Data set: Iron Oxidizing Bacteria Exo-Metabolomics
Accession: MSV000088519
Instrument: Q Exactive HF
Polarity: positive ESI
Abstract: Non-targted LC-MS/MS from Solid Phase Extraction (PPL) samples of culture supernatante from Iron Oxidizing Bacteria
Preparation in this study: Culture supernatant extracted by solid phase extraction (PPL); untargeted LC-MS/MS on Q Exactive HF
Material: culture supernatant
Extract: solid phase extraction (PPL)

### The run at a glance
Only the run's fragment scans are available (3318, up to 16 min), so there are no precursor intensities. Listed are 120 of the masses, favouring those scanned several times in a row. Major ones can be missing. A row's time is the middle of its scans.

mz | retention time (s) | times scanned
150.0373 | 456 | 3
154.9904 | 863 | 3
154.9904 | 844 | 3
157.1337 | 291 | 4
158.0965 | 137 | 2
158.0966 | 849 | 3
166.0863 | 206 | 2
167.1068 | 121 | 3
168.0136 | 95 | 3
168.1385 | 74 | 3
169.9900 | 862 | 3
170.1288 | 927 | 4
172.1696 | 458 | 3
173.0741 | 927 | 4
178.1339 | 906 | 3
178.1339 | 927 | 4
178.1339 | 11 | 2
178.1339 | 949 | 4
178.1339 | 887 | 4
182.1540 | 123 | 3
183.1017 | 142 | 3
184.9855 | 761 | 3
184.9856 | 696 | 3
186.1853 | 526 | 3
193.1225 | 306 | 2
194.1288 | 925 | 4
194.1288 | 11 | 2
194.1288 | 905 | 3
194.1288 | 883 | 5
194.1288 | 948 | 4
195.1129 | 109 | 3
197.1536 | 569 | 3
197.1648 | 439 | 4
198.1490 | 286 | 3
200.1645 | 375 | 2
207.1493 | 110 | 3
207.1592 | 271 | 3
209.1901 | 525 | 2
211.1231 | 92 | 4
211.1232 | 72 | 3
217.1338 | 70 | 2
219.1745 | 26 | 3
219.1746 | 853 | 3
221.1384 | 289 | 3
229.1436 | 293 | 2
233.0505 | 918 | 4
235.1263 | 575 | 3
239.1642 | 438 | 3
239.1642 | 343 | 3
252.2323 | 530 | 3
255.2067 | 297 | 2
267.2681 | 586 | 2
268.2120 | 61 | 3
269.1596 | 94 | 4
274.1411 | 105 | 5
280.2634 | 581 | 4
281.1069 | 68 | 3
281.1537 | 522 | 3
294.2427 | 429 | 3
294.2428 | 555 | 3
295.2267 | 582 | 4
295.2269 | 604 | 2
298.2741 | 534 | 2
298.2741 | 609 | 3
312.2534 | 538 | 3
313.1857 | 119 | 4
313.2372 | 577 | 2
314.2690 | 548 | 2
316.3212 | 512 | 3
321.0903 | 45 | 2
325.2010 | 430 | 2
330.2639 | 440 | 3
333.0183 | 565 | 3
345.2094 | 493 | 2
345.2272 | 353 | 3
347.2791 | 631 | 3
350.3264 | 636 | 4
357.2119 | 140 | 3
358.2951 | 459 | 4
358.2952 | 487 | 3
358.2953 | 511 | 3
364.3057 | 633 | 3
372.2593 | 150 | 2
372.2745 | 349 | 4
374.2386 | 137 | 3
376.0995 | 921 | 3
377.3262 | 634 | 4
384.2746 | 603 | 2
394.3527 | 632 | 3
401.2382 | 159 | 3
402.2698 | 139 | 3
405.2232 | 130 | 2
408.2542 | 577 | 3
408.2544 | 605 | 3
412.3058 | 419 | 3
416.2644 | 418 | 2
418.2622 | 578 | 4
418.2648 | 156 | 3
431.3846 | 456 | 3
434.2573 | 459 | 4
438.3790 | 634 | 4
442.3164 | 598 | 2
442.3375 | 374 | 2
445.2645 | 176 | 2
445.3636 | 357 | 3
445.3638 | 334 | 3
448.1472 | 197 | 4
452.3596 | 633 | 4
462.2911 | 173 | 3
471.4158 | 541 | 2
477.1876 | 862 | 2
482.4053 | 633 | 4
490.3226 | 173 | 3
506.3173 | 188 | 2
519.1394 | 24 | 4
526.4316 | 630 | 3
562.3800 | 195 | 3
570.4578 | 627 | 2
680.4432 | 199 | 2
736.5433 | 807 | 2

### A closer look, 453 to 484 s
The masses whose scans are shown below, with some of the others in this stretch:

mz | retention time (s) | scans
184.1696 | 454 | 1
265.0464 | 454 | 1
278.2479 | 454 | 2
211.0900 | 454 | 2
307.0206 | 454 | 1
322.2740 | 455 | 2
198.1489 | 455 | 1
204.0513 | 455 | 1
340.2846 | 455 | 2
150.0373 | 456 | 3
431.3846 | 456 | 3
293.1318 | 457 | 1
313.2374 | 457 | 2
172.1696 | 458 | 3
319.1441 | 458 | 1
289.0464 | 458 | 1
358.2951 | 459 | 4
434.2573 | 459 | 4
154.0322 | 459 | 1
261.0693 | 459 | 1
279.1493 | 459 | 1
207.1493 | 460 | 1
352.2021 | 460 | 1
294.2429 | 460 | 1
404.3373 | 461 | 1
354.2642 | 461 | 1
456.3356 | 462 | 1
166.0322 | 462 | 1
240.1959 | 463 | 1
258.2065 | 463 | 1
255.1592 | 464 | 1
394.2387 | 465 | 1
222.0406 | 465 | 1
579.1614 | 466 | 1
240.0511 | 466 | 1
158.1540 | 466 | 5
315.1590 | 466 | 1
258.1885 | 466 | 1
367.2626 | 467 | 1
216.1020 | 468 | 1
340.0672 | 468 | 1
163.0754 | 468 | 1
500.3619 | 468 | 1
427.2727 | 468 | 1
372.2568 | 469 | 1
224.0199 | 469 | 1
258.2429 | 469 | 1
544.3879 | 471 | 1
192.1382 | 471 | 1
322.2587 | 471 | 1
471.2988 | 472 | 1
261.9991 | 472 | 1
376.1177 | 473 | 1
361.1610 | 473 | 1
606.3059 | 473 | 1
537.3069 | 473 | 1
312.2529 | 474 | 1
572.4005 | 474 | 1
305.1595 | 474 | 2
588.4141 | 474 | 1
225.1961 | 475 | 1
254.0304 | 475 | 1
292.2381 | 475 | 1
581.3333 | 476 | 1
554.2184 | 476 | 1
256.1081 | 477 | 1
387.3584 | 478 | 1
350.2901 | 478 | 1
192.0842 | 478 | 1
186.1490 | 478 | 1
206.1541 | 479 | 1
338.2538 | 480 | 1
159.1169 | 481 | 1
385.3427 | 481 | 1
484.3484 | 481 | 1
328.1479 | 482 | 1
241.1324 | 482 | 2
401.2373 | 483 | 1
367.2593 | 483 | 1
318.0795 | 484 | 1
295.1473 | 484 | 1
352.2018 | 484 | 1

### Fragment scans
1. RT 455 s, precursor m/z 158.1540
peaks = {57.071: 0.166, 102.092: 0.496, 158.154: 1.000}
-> Ion C9H20NO+, likely [M+H]+ of C9H19NO; structure open.
Peak assignments: 57.071 = C4H9+ (C5H11NO lost); 102.092 = C5H12NO+ (C4H8 lost); 158.154 = C9H20NO+ precursor

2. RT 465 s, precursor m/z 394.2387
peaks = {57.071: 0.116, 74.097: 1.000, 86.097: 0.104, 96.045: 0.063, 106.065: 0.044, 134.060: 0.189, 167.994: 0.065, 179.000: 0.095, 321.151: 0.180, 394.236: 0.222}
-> Fragments with one fitting formula: 134.060 C8H8NO+, 96.045 C5H6NO+, 86.097 C5H12N+, 74.097 C4H12N+.

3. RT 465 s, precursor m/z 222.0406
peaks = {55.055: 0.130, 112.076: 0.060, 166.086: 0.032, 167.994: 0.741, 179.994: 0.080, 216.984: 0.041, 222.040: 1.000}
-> Ion C11H12NS2+, likely [M+H]+ of C11H11NS2; structure open. Likely class: Benzothiazoles.
Peak assignments: 55.055 = C4H7+ (C7H5NS2 lost); 167.994 = C7H6NS2+ (C4H6 lost); 179.994 = C8H6NS2+ (C3H6 lost); 222.040 = C11H12NS2+ precursor
Chance of each structure for C11H11NS2 [M+H]+: 2-but-3-enylsulfanyl-1,3-benzothiazole, C=CCCSc1nc2ccccc2s1: 0.22; not listed: 0.78

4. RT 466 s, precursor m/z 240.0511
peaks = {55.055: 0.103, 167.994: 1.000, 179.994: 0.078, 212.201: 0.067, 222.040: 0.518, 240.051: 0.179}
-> Ion C11H14NOS2+, likely [M+H]+ of C11H13NOS2; structure open. Likely class: Benzothiazoles.
Peak assignments: 55.055 = C4H7+ (C7H7NOS2 lost); 167.994 = C7H6NS2+ (C4H8O lost); 179.994 = C8H6NS2+ (C3H8O lost); 222.040 = C11H12NS2+ (H2O lost); 240.051 = C11H14NOS2+ precursor
Chance of each structure for C11H13NOS2 [M+H]+: 3-(1,3-benzothiazol-2-ylsulfanyl)butan-2-ol, CC(O)C(C)Sc1nc2ccccc2s1: 0.23; 1-(1,3-benzothiazol-2-ylsulfanyl)butan-2-ol, CCC(O)CSc1nc2ccccc2s1: 0.16; 4-(1,3-benzothiazol-2-ylsulfanyl)butan-2-ol, CC(O)CCSc1nc2ccccc2s1: 0.05; not listed: 0.56

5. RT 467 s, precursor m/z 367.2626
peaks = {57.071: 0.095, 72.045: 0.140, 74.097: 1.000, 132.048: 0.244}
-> Fragments with one fitting formula: 74.097 C4H12N+, 72.045 C3H6NO+, 57.071 C4H9+.

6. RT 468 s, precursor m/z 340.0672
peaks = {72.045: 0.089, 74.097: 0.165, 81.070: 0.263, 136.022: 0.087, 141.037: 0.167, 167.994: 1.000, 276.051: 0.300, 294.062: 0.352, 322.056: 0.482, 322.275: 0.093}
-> Tentatively 2-(1,3-benzothiazol-2-ylsulfanyl)octanedioic acid, O=C(O)CCCCCC(Sc1nc2ccccc2s1)C(=O)O or a related isomer (C15H17NO4S2, [M+H]+). Likely class: Benzothiazoles.
Peak assignments: 72.045 = C3H6NO+; 74.097 = C4H12N+; 81.070 = C6H9+; 136.022 = C7H6NS+; 141.037 = C7H9OS+ (C8H9NO3S lost); 167.994 = C7H6NS2+ (C8H12O4 lost); 276.051 = C14H14NOS2+ (CH2O2 + H2O lost); 294.062 = C14H16NO2S2+ (CH2O2 lost)
Chance of each structure for C15H17NO4S2 [M+H]+: 2-(1,3-benzothiazol-2-ylsulfanyl)octanedioic acid, O=C(O)CCCCCC(Sc1nc2ccccc2s1)C(=O)O: 0.42; CCC(C(=O)O)C(CC)(Sc1nc2ccccc2s1)C(=O)O: 0.07; not listed: 0.51

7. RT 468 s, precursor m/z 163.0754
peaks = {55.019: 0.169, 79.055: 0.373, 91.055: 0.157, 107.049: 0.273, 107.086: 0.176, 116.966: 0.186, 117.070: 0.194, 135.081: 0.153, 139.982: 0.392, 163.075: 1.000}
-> Ion formula C10H11O2+; adduct and structure open.
Peak assignments: 55.019 = C3H3O+ (C7H8O lost); 79.055 = C6H7+ (C4H4O2 lost); 91.055 = C7H7+ (C3H4O2 lost); 107.049 = C7H7O+ (C3H4O lost); 107.086 = C8H11+ (C2O2 lost); 117.070 = C9H9+ (CH2O2 lost); 135.081 = C9H11O+ (CO lost); 163.075 = C10H11O2+ precursor

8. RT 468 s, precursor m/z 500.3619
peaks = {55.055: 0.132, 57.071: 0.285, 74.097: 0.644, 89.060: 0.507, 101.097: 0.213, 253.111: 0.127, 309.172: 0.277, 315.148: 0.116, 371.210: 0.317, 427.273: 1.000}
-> Fragments with one fitting formula: 101.097 C6H13O+, 89.060 C4H9O2+, 74.097 C4H12N+. Often a marker: 89.060 (polyethylene glycol unit); isomers are possible.

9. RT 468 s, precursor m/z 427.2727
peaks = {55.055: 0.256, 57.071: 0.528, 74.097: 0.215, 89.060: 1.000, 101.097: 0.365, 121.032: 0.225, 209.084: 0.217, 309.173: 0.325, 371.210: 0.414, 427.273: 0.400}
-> Ion C20H43O7S+, likely [M+H]+ of C20H42O7S; structure open. Likely class: Organooxygen compounds.
Peak assignments: 55.055 = C4H7+; 57.071 = C4H9+; 89.060 = C4H9O2+; 101.097 = C6H13O+; 121.032 = C4H9O2S+; 209.084 = C8H17O4S+; 371.210 = C16H35O7S+ (C4H8 lost); 427.273 = C20H43O7S+ precursor
Chance of each structure for C20H42O7S [M+H]+: CCCCOCCOCCOCCS(=O)CCOCCOCCOCCCC (in silico): 0.11; not listed: 0.89

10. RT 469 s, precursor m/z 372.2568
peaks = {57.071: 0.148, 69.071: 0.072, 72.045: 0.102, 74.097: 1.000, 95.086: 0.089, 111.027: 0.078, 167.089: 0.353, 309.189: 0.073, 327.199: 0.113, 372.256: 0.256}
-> Neutral losses: C2H7N to 327.199. Fragments with one fitting formula: 95.086 C7H11+, 74.097 C4H12N+, 72.045 C3H6NO+, 69.071 C5H9+.

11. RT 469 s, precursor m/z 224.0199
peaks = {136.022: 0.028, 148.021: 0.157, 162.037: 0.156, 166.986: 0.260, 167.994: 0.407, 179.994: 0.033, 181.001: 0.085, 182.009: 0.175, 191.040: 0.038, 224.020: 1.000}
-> Likely 1-(1,3-benzothiazol-2-ylsulfanyl)propan-2-one, CC(=O)CSc1nc2ccccc2s1 (C10H9NOS2, [M+H]+). Likely class: Benzothiazoles.
Peak assignments: 136.022 = C7H6NS+ (piece *c1nc2ccccc2s1); 148.021 = C8H6NS+ (C2H4OS lost); 162.037 = C9H8NS+ (CH2OS lost); 166.986 = C7H5NS2+•; 167.994 = C7H6NS2+ (piece *Sc1nc2ccccc2s1); 179.994 = C8H6NS2+ (C2H4O lost); 181.001 = C8H7NS2+•; 182.009 = C8H8NS2+ (C2H2O lost); 224.020 = C10H10NOS2+ precursor
Chance of each structure for C10H9NOS2 [M+H]+: 1-(1,3-benzothiazol-2-ylsulfanyl)propan-2-one, CC(=O)CSc1nc2ccccc2s1: 0.76; not listed: 0.24

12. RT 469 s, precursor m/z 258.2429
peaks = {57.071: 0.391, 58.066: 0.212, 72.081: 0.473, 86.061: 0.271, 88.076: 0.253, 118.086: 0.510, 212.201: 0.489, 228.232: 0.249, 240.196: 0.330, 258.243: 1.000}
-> Ion formula C15H32NO2+; adduct and structure open.
Peak assignments: 57.071 = C4H9+; 58.066 = C3H8N+; 72.081 = C4H10N+ (C11H22O2 lost); 86.061 = C4H8NO+ (C11H24O lost); 88.076 = C4H10NO+ (C11H22O lost); 118.086 = C5H12NO2+ (C10H20 lost); 212.201 = C13H26NO+ (C2H6O lost); 228.232 = C14H30NO+ (CH2O lost); 258.243 = C15H32NO2+ precursor

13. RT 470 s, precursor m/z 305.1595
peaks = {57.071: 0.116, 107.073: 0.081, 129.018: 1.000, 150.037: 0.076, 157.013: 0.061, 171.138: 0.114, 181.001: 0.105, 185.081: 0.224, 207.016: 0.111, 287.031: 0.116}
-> Tentatively 1,3-Dibutyl citrate, CCCCOC(=O)CC(O)(CC(=O)OCCCC)C(=O)O or a related isomer (C14H24O7, [M+H]+). Likely class: Carboxylic acids and derivatives.
Peak assignments: 57.071 = C4H9+; 129.018 = C5H5O4+ (C9H20O3 lost); 157.013 = C6H5O5+; 171.138 = C10H19O2+ (C4H6O5 lost); 185.081 = C9H13O4+ (C5H12O3 lost)

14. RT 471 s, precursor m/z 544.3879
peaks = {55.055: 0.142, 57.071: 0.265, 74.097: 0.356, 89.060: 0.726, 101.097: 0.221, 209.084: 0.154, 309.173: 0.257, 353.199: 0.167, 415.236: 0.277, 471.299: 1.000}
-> Fragments with one fitting formula: 101.097 C6H13O+, 89.060 C4H9O2+, 74.097 C4H12N+. Often a marker: 89.060 (polyethylene glycol unit); isomers are possible.

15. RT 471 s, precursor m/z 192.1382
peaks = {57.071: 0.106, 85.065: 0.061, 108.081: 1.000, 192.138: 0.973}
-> Ion C12H18NO+, likely [M+H]+ of C12H17NO; structure open. Likely class: Benzene and substituted derivatives.
Peak assignments: 57.071 = C4H9+ (C8H9NO lost); 85.065 = C5H9O+ (C7H9N lost); 108.081 = C7H10N+ (C5H8O lost); 192.138 = C12H18NO+ precursor
Chance of each structure for C12H17NO [M+H]+: N-(4-methylphenyl)pentanamide, CCCCC(=O)Nc1ccc(C)cc1: 0.22; 3-methyl-N-(4-methylphenyl)butanamide, Cc1ccc(NC(=O)CC(C)C)cc1: 0.15; not listed: 0.63

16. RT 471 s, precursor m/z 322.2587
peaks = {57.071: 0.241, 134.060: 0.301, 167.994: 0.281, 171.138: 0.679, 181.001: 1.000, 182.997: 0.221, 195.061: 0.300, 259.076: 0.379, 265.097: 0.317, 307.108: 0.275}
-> Unknown.

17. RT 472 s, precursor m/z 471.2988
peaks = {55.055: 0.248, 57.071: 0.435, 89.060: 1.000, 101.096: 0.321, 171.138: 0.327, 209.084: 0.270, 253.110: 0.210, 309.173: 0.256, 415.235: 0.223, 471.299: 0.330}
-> Best ion formula, uncertain: C22H47O8S+. Another ion of the same compound would help confirm this.
Peak assignments: 55.055 = C4H7+; 57.071 = C4H9+; 89.060 = C4H9O2+; 101.096 = C6H13O+; 171.138 = C10H19O2+; 209.084 = C8H17O4S+; 471.299 = C22H47O8S+ precursor

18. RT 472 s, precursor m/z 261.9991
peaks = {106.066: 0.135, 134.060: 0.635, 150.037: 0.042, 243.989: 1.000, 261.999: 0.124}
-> Neutral losses: H2O to 243.989.

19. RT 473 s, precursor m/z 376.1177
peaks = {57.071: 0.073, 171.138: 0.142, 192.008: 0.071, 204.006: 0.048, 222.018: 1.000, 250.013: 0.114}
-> Fragments with one fitting formula: 57.071 C4H9+. Candidate ion formulas, none certain: C14H22N3O7S+, score 0.11.

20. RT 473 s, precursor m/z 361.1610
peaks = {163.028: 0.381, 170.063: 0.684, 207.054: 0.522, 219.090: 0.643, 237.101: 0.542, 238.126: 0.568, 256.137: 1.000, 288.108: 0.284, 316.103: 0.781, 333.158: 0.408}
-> Neutral losses: C2H7N to 316.103.

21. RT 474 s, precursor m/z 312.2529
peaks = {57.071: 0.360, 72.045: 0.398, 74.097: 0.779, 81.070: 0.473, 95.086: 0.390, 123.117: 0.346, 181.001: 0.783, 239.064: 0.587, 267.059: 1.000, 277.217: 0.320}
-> Best ion formula, uncertain: C18H34NO3+. Another ion of the same compound would help confirm this.
Peak assignments: 57.071 = C4H9+; 72.045 = C3H6NO+; 74.097 = C4H12N+; 81.070 = C6H9+; 95.086 = C7H11+; 123.117 = C9H15+ (C9H19NO3 lost); 277.217 = C18H29O2+ (H2O + NH3 lost)

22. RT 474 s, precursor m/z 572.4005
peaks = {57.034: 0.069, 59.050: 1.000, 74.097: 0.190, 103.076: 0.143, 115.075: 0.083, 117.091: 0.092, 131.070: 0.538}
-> Ion C27H58NO11+, likely [M+NH4]+ of C27H54O11; structure open.
Peak assignments: 57.034 = C3H5O+; 59.050 = C3H7O+; 103.076 = C5H11O2+; 115.075 = C6H11O2+; 117.091 = C6H13O2+; 131.070 = C6H11O3+
Chance of each structure for C27H54O11 [M+NH4]+: CC(O)COC(C)COC(C)COC(C)COC(C)COC(C)COC(C)COC(C)COC(C)C(=O)O (in silico): 0.10; CC(O)COC(C)COC(C)COC(C)C(=O)OC(C)COC(C)COC(C)COC(C)COC(C)CO: 0.08; CC(O)COC(C)COC(C)COC(C)COC(C)COC(C)COC(C)COC(C)COCCC(=O)O: 0.07; not listed: 0.75

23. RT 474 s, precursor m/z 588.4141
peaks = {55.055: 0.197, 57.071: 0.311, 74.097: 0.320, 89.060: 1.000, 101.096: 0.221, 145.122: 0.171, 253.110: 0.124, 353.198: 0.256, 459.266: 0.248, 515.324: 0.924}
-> Fragments with one fitting formula: 145.122 C8H17O2+, 101.096 C6H13O+, 89.060 C4H9O2+, 74.097 C4H12N+, 57.071 C4H9+. Often a marker: 89.060 (polyethylene glycol unit); isomers are possible.

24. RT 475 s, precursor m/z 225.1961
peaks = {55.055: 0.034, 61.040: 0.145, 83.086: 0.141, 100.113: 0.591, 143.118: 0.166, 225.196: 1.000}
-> Dicyclohexylurea, O=C(NC1CCCCC1)NC1CCCCC1; C13H24N2O, [M+H]+. No standard was run. Likely class: Organic carbonic acids and derivatives.
Peak assignments: 55.055 = C4H7+ (C9H18N2O lost); 83.086 = C6H11+ (piece *C1CCCCC1); 100.113 = C6H14N+ (piece *NC1CCCCC1); 143.118 = C7H15N2O+ (piece *NC(=O)NC1CCCCC1); 225.196 = C13H25N2O+ precursor
Chance of each structure for C13H24N2O [M+H]+: Dicyclohexylurea, O=C(NC1CCCCC1)NC1CCCCC1: 1.00; not listed: 0.00

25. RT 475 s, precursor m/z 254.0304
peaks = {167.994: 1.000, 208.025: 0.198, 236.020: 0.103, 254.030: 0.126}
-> [M+H]+ of C11H11NO2S2; best candidate, uncertain: 2-(1,3-benzothiazol-2-ylsulfanyl)-2-methylpropanoic acid, CC(C)(Sc1nc2ccccc2s1)C(=O)O. Likely class: Benzothiazoles.
Peak assignments: 167.994 = C7H6NS2+ (C4H6O2 lost); 208.025 = C10H10NS2+ (CH2O2 lost); 236.020 = C11H10NOS2+ (H2O lost); 254.030 = C11H12NO2S2+ precursor
Chance of each structure for C11H11NO2S2 [M+H]+: 2-(1,3-benzothiazol-2-ylsulfanyl)-2-methylpropanoic acid, CC(C)(Sc1nc2ccccc2s1)C(=O)O: 0.69; not listed: 0.31

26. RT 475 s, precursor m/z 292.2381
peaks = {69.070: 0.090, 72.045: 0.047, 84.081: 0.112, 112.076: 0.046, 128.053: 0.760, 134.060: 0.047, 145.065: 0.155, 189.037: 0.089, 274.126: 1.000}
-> Fragments with one fitting formula: 84.081 C5H10N+, 69.070 C5H9+.

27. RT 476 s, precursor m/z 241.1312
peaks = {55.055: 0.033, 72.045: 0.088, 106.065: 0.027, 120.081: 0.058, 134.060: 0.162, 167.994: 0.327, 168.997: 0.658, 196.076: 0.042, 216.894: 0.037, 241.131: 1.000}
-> Ion formula C13H18N2NaO+; adduct and structure open. Another ion of the same compound would help confirm this.

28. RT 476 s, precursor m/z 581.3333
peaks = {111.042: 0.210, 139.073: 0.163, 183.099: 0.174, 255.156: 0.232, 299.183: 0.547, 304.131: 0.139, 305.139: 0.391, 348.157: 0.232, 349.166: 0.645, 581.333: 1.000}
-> Unknown.

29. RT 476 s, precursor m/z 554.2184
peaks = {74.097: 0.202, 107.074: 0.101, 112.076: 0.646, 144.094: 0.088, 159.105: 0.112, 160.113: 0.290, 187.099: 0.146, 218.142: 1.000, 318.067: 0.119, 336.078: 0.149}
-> Fragments with one fitting formula: 160.113 C11H14N+, 112.076 C6H10NO+, 74.097 C4H12N+.

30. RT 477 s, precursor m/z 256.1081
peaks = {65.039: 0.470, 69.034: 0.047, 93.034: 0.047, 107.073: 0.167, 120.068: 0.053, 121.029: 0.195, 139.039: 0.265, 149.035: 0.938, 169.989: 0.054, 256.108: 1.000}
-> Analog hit: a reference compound | CN(C)c1ccc(N=Nc2ccc(C(=O)O)cc2)cc1 | [M+H]+ | delta -14.0157 | -CH2. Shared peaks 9, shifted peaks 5. Ion C14H14N3O2+, neutral C14H13N3O2. The link is tentative.
Peak assignments: 65.039 = C5H5+ (C9H9N3O2 lost); 93.034 = C6H5O+ (C8H9N3O lost); 107.073 = C7H9N+•; 121.029 = C7H5O2+ (C7H9N3 lost); 139.039 = C5H5N3O2+•; 149.035 = C7H5N2O2+ (C7H9N lost); 256.108 = C14H14N3O2+ precursor

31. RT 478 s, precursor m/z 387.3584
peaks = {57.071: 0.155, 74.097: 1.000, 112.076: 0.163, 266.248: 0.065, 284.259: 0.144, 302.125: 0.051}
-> Best ion formula, uncertain: C22H47N2O3+.
Peak assignments: 57.071 = C4H9+; 74.097 = C4H12N+; 112.076 = C6H10NO+; 284.259 = C17H34NO2+ (C5H13NO lost)

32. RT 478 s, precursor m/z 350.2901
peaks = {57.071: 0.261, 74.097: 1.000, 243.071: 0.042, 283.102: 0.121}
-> Best ion formula, uncertain: C18H40NO5+.
Peak assignments: 57.071 = C4H9+; 74.097 = C4H12N+

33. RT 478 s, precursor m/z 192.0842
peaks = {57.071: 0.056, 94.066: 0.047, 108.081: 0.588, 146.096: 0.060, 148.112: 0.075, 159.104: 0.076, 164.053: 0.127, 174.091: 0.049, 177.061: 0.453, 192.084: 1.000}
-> Ion C11H14NS+, likely [M+H]+ of C11H13NS; structure open.
Peak assignments: 57.071 = C4H9+ (C7H5NS lost); 94.066 = C6H8N+ (C5H6S lost); 108.081 = C7H10N+ (C4H4S lost); 146.096 = C10H12N+ (CH2S lost); 148.112 = C10H14N+ (CS lost); 159.104 = C11H13N+•; 164.053 = C9H10NS+ (C2H4 lost); 177.061 = C10H11NS+•; 192.084 = C11H14NS+ precursor

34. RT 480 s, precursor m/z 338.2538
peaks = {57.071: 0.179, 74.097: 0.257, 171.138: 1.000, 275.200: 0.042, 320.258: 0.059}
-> Ion formula C16H36NO6+; adduct and structure open. Likely class: Fatty Acyls.
Peak assignments: 57.071 = C4H9+; 171.138 = C10H19O2+

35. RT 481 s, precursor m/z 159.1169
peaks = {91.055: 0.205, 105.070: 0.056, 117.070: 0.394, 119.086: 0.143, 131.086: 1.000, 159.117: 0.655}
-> Ion formula C12H15+; adduct and structure open.
Peak assignments: 91.055 = C7H7+ (C5H8 lost); 105.070 = C8H9+ (C4H6 lost); 117.070 = C9H9+ (C3H6 lost); 119.086 = C9H11+ (C3H4 lost); 131.086 = C10H11+ (C2H4 lost); 159.117 = C12H15+ precursor

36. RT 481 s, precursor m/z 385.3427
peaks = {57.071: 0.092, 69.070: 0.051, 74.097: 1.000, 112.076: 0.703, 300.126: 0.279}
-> Best ion formula, uncertain: C22H45N2O3+. The call may need more than this one scan.
Peak assignments: 57.071 = C4H9+; 69.070 = C5H9+; 74.097 = C4H12N+; 112.076 = C6H10NO+
Chance of each structure for C22H44N2O3 [M+H]+: Lys-C16:0, CCCCCCCCCCCCCCCC(=O)NC(CCCCN)C(=O)O: 0.09; 2-amino-6-(hexadecanoylamino)hexanoic acid, CCCCCCCCCCCCCCCC(=O)NCCCCC(N)C(=O)O: 0.03; not listed: 0.88

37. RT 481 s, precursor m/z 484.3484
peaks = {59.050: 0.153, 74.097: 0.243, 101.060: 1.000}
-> Ion formula C23H50NO9+; adduct and structure open.
Peak assignments: 59.050 = C3H7O+; 101.060 = C5H9O2+

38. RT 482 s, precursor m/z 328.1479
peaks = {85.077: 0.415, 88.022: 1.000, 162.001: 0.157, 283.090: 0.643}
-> Neutral losses: C2H7N to 283.090. Fragments with one fitting formula: 85.077 C4H9N2+.

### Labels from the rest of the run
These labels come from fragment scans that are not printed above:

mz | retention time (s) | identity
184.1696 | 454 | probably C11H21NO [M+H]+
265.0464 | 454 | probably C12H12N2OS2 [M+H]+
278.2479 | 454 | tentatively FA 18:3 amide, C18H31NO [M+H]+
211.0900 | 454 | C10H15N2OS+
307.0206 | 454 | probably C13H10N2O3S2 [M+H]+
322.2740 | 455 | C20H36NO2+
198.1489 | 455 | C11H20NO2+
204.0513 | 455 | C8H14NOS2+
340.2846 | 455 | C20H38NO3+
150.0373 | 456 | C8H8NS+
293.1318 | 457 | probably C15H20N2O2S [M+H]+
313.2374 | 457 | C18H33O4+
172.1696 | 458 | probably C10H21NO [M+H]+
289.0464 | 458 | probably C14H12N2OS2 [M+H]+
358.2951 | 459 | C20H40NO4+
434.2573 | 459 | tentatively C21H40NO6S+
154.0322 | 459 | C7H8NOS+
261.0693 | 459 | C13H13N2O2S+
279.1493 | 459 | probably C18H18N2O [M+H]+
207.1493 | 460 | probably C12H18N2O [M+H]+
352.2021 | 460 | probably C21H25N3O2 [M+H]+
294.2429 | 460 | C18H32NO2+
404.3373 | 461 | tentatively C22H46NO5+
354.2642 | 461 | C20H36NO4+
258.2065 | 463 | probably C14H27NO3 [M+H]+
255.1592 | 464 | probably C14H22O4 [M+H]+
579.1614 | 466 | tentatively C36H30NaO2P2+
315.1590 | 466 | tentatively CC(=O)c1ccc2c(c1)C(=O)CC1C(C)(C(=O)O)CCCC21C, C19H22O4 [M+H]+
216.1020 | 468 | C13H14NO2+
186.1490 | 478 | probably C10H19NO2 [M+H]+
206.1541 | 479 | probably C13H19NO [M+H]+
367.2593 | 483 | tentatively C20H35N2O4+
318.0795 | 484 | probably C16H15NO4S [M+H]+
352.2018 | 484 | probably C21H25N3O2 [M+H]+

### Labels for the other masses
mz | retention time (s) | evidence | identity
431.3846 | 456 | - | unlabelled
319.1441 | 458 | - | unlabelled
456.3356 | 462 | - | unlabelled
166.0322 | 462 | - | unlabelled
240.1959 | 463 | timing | probably [M+H-H2O]+ of the molecule that gives 258.2065 (C14H27NO3)
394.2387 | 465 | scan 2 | unlabelled
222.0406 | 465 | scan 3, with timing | probably [M+H-H2O]+ of the molecule that gives 240.0511 (C11H13NOS2)
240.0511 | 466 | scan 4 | probably C11H13NOS2 [M+H]+
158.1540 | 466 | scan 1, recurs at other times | probably C9H19NO [M+H]+ (perhaps background, or a peak's tail)
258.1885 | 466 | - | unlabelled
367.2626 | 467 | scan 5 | unlabelled
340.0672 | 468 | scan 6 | tentatively 2-(1,3-benzothiazol-2-ylsulfanyl)octanedioic acid or an isomer, C15H17NO4S2 [M+H]+
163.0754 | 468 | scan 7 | C10H11O2+
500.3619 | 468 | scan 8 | unlabelled
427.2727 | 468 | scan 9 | probably C20H42O7S [M+H]+
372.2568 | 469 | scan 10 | unlabelled
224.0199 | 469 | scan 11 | likely 1-(1,3-benzothiazol-2-ylsulfanyl)propan-2-one, C10H9NOS2 [M+H]+, usually a lab contaminant
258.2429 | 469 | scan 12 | C15H32NO2+
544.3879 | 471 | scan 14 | unlabelled
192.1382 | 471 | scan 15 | probably C12H17NO [M+H]+
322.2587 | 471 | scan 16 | unlabelled
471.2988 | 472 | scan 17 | tentatively C22H47O8S+
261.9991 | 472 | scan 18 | unlabelled
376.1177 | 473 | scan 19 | unlabelled
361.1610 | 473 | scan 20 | unlabelled
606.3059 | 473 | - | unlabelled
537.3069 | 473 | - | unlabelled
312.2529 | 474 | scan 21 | tentatively C18H34NO3+
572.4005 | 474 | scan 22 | probably C27H54O11 [M+NH4]+
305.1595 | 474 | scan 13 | tentatively 1,3-Dibutyl citrate or an isomer, C14H24O7 [M+H]+, usually a lab contaminant
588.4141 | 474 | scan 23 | unlabelled
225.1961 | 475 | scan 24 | Dicyclohexylurea, C13H24N2O [M+H]+, usually a lab contaminant
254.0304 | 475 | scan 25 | tentatively 2-(1,3-benzothiazol-2-ylsulfanyl)-2-methylpropanoic acid, C11H11NO2S2 [M+H]+
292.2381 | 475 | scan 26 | unlabelled
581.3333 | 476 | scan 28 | unlabelled
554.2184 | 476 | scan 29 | unlabelled
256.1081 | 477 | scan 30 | probably C14H13N3O2 [M+H]+
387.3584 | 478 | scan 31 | tentatively C22H47N2O3+
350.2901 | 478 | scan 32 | tentatively C18H40NO5+
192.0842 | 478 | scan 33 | probably C11H13NS [M+H]+
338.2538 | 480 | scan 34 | C16H36NO6+
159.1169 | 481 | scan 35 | C12H15+
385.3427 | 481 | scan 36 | tentatively C22H45N2O3+
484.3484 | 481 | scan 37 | C23H50NO9+
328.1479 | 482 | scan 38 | unlabelled
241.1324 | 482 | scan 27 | probably C13H18N2NaO+
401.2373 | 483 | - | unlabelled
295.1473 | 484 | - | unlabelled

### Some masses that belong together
- At 463 s, 2 masses probably come from one molecule, C14H27NO3: 258.2065 [M+H]+ and 240.1959 [M+H-H2O]+.
- At 466 s, 2 masses probably come from one molecule, C11H13NOS2: 240.0511 [M+H]+ and 222.0406 [M+H-H2O]+.